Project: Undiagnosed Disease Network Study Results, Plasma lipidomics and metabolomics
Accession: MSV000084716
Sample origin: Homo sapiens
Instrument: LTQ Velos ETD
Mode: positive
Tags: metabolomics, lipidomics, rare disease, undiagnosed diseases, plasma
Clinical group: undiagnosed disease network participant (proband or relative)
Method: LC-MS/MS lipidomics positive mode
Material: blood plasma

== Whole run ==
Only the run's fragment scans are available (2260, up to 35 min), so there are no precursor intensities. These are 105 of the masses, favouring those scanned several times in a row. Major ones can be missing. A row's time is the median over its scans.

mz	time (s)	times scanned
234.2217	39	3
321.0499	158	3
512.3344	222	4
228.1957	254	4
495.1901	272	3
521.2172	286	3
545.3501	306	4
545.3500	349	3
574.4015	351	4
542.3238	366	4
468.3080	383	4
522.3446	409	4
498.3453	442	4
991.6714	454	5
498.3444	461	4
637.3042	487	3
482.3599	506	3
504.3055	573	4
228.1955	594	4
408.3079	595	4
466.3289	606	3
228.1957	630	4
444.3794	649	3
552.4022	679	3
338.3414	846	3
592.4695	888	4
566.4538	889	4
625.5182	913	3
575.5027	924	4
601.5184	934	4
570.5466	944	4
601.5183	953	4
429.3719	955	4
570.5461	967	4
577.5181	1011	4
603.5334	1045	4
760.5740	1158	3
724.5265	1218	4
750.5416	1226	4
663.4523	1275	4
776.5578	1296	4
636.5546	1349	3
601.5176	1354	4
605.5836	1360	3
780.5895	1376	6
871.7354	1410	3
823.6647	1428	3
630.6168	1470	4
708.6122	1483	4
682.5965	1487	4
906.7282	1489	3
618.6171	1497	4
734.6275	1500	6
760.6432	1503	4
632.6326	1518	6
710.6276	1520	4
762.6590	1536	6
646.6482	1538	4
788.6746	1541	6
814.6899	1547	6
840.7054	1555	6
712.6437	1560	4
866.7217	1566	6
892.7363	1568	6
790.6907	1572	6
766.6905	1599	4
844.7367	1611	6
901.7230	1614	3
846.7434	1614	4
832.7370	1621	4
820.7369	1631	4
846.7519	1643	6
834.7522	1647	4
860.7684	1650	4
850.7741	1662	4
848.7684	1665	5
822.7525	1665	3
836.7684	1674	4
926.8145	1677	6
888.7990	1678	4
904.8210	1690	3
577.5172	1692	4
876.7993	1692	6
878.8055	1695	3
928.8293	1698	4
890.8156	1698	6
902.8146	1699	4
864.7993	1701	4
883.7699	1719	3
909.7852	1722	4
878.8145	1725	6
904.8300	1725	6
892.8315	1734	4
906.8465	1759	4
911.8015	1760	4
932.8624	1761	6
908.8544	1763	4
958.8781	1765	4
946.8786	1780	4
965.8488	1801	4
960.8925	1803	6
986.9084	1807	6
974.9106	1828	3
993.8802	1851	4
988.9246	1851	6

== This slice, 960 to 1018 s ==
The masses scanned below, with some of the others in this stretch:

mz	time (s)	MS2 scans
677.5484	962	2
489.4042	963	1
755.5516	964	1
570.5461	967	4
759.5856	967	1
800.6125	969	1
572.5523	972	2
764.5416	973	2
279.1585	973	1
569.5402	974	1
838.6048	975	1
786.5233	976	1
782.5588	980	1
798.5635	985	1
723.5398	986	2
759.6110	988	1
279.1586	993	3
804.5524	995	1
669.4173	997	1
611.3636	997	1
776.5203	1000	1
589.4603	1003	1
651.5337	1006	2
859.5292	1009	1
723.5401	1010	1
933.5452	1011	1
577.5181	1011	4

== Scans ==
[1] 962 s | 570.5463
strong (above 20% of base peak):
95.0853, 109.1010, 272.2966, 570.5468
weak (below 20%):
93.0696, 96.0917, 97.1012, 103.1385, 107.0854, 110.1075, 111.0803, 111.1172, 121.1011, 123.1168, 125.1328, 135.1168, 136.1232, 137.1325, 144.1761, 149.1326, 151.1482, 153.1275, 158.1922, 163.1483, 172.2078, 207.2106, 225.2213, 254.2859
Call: By mass alone: 163.1483 C12H19+, 153.1275 C10H17O+, 151.1482 C11H19+, 149.1326 C11H17+, 137.1325 C10H17+, 135.1168 C10H15+, 125.1328 C9H17+, 123.1168 C9H15+, 121.1011 C9H13+, 111.1172 C8H15+, 109.1010 C8H13+, 107.0854 C8H11+, 97.1012 C7H13+, 95.0853 C7H11+, 93.0696 C7H9+. No formula scored well. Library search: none.

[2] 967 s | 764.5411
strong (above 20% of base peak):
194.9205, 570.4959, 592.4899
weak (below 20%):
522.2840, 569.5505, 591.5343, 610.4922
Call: Tentative composition C40H79NO10P+. A better scan would help confirm this.

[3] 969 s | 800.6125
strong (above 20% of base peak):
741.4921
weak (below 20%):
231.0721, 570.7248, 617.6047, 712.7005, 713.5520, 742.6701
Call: Tentative composition C45H87NO8P+. A better scan would help confirm this. Some main peaks are unassigned, so the spectrum may be mixed.

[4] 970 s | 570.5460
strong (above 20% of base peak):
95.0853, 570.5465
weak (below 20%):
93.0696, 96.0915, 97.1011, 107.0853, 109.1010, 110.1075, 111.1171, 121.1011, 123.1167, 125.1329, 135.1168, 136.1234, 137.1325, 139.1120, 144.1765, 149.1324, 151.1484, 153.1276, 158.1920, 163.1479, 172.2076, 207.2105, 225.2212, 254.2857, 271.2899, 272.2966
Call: By mass alone: 163.1479 C12H19+, 153.1276 C10H17O+, 151.1484 C11H19+, 149.1324 C11H17+, 139.1120 C9H15O+, 137.1325 C10H17+, 135.1168 C10H15+, 125.1329 C9H17+, 123.1167 C9H15+, 121.1011 C9H13+, 111.1171 C8H15+, 109.1010 C8H13+, 107.0853 C8H11+, 97.1011 C7H13+, 95.0853 C7H11+, 93.0696 C7H9+. No formula scored well. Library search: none.

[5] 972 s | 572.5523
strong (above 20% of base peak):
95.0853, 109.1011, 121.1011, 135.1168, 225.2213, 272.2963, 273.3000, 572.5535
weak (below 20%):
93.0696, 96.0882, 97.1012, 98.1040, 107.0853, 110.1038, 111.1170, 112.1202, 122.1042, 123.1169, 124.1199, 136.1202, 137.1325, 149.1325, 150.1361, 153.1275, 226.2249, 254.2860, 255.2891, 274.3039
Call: By mass alone: 153.1275 C10H17O+, 149.1325 C11H17+, 137.1325 C10H17+, 135.1168 C10H15+, 123.1169 C9H15+, 121.1011 C9H13+, 111.1170 C8H15+, 109.1011 C8H13+, 107.0853 C8H11+, 97.1012 C7H13+, 95.0853 C7H11+, 93.0696 C7H9+. No formula scored well. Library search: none.

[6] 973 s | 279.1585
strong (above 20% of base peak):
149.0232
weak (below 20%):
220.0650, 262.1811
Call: Ion C16H23O4+, likely [M+H]+ of C16H22O4; structure open. Estimated probability 0.88. Class: Benzene and substituted derivatives.
Chance of each structure for C16H22O4 [M+H]+:
Diisobutyl phthalate, CC(C)COC(=O)c1ccccc1C(=O)OCC(C)C: 0.29
Dibutyl phthalate, CCCCOC(=O)c1ccccc1C(=O)OCCCC: 0.08
Octyl hydrogen phthalate, CCCCCCCCOC(=O)c1ccccc1C(=O)O: 0.06
other: 0.57
Peak assignments:
m/z 149.0232 C8H5O3+

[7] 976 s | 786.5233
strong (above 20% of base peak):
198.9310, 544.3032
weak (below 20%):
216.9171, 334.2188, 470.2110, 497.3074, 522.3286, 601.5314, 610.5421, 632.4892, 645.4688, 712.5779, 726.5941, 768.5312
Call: Tentative composition C40H78NNaO10P+.

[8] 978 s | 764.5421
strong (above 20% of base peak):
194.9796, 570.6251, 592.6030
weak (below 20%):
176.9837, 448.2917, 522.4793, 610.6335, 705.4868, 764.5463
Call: Tentative composition C40H79NO10P+. A better scan would help confirm this. Some main peaks are unassigned, so the spectrum may be mixed.

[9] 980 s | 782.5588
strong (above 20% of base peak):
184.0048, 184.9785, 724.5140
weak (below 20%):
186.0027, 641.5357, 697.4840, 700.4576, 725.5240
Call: Tentative composition C44H79NO8P+. The selected precursor is its M+2 isotope peak.

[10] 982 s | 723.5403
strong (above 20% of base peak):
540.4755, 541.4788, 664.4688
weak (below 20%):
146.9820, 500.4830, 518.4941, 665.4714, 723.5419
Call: Tentatively the lipid SM 34:2;O2 (C39H77N2O6P, [M+Na]+). Estimated probability 0.53.
Peak assignments:
m/z 146.9820 C2H5NaO4P+
m/z 664.4688 C36H68NNaO6P+
m/z 723.5419 precursor

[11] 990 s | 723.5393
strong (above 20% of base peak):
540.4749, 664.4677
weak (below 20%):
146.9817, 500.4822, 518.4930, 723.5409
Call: Tentatively the lipid SM 34:2;O2 (C39H77N2O6P, [M+Na]+). Estimated probability 0.55.
Peak assignments:
m/z 146.9817 C2H5NaO4P+
m/z 664.4677 C36H68NNaO6P+
m/z 723.5409 precursor

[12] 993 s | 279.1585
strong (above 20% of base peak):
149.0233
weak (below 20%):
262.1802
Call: Tentatively Dibutyl phthalate, CCCCOC(=O)c1ccccc1C(=O)OCCCC or a related isomer (C16H22O4, [M+H]+). Estimated probability 0.52. Class: Benzene and substituted derivatives.
Peak assignments:
m/z 149.0233 C8H5O3+

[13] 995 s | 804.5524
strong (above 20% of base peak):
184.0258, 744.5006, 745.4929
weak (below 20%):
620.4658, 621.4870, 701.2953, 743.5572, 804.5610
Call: Tentative composition C46H79NO8P+. A better scan would help confirm this.

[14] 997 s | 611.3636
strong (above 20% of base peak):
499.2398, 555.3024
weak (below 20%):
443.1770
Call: Tentative composition C40H52O3P+. Estimated probability 0.66.
Chance of each structure for C40H51O3P [M+H]+:
CC(C)(C)c1ccc(OP(Oc2ccc(-c3ccccc3)cc2)Oc2ccc(C(C)(C)C)cc2C(C)(C)C)c(C(C)(C)C)c1 (in silico): 0.10
other: 0.90
Peak assignments:
m/z 443.1770 C28H28O3P+
m/z 499.2398 C32H36O3P+
m/z 555.3024 C36H44O3P+

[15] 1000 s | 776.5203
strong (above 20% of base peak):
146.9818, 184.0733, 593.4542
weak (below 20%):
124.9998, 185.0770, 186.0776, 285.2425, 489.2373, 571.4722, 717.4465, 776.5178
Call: Tentatively the lipid PC 34:4 (C42H76NO8P, [M+Na]+). Estimated probability 0.53.
Peak assignments:
m/z 146.9818 C2H5NaO4P+
m/z 285.2425 C17H33O3+
m/z 571.4722 C37H63O4+
m/z 717.4465 C39H67NaO8P+
m/z 776.5178 precursor

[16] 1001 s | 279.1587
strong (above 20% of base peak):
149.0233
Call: Ion C16H23O4+, likely [M+H]+ of C16H22O4; structure open. Estimated probability 0.77.
Chance of each structure for C16H22O4 [M+H]+:
Dibutyl phthalate, CCCCOC(=O)c1ccccc1C(=O)OCCCC: 0.27
Diisobutyl phthalate, CC(C)COC(=O)c1ccccc1C(=O)OCC(C)C: 0.07
Octyl hydrogen phthalate, CCCCCCCCOC(=O)c1ccccc1C(=O)O: 0.07
other: 0.59
Peak assignments:
m/z 149.0233 C8H5O3+

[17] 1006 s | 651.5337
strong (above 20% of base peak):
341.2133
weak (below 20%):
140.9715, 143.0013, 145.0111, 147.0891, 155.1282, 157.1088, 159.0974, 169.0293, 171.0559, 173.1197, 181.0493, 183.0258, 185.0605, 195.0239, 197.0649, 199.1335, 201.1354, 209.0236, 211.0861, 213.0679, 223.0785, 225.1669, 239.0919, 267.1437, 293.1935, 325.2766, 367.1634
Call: Composition C43H71O4+; not identified further. A better scan would help confirm this.

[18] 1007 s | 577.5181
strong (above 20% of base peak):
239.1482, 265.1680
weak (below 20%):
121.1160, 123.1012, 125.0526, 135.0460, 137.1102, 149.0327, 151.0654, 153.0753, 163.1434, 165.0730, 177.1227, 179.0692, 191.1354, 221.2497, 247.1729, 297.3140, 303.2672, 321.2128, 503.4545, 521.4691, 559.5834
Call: Composition C37H69O4+; not identified further. A better scan would help confirm this.

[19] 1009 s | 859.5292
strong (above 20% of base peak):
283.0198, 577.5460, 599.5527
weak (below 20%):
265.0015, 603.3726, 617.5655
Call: Ion C43H81NaO13P+, likely [M+Na]+ of C43H81O13P; structure open. A better scan would help confirm this. Estimated probability 0.80.

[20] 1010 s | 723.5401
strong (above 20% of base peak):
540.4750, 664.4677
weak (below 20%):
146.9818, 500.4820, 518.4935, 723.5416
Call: Tentatively the lipid SM 34:2;O2 (C39H77N2O6P, [M+Na]+). Estimated probability 0.54.
Peak assignments:
m/z 146.9818 C2H5NaO4P+
m/z 664.4677 C36H68NNaO6P+
m/z 723.5416 precursor

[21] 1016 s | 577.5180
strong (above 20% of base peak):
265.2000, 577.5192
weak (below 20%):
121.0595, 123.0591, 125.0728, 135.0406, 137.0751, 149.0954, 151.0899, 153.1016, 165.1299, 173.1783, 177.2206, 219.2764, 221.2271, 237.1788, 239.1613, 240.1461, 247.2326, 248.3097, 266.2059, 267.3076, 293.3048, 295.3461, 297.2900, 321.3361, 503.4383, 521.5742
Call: Composition C37H69O4+; not identified further. A better scan would help confirm this.

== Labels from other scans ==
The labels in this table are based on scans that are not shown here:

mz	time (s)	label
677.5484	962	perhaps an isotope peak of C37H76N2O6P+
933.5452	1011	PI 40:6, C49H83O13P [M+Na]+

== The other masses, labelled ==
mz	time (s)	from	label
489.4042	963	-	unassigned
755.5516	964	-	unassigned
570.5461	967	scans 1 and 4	unassigned
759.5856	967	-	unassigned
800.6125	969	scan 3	tentatively C45H87NO8P+ (the spectrum may be mixed)
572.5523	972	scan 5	unassigned
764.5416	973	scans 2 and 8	tentatively C40H79NO10P+
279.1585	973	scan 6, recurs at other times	probably C16H22O4 [M+H]+ (perhaps background, or a peak's tail)
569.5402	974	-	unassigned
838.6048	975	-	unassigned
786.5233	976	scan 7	tentatively C40H78NNaO10P+
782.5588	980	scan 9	perhaps an isotope peak of C44H79NO8P+
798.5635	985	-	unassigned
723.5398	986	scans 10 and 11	tentatively SM 34:2;O2, C39H77N2O6P [M+Na]+
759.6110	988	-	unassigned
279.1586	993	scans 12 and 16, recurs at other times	tentatively Dibutyl phthalate or an isomer, C16H22O4 [M+H]+, usually a lab contaminant (perhaps background, or a peak's tail)
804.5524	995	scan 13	tentatively C46H79NO8P+
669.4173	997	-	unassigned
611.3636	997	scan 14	tentatively C40H52O3P+
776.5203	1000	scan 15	tentatively PC 34:4, C42H76NO8P [M+Na]+
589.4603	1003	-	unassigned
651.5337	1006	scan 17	probably C43H71O4+
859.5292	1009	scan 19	probably C43H81O13P [M+Na]+
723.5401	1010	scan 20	tentatively SM 34:2;O2, C39H77N2O6P [M+Na]+
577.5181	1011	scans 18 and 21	probably C37H69O4+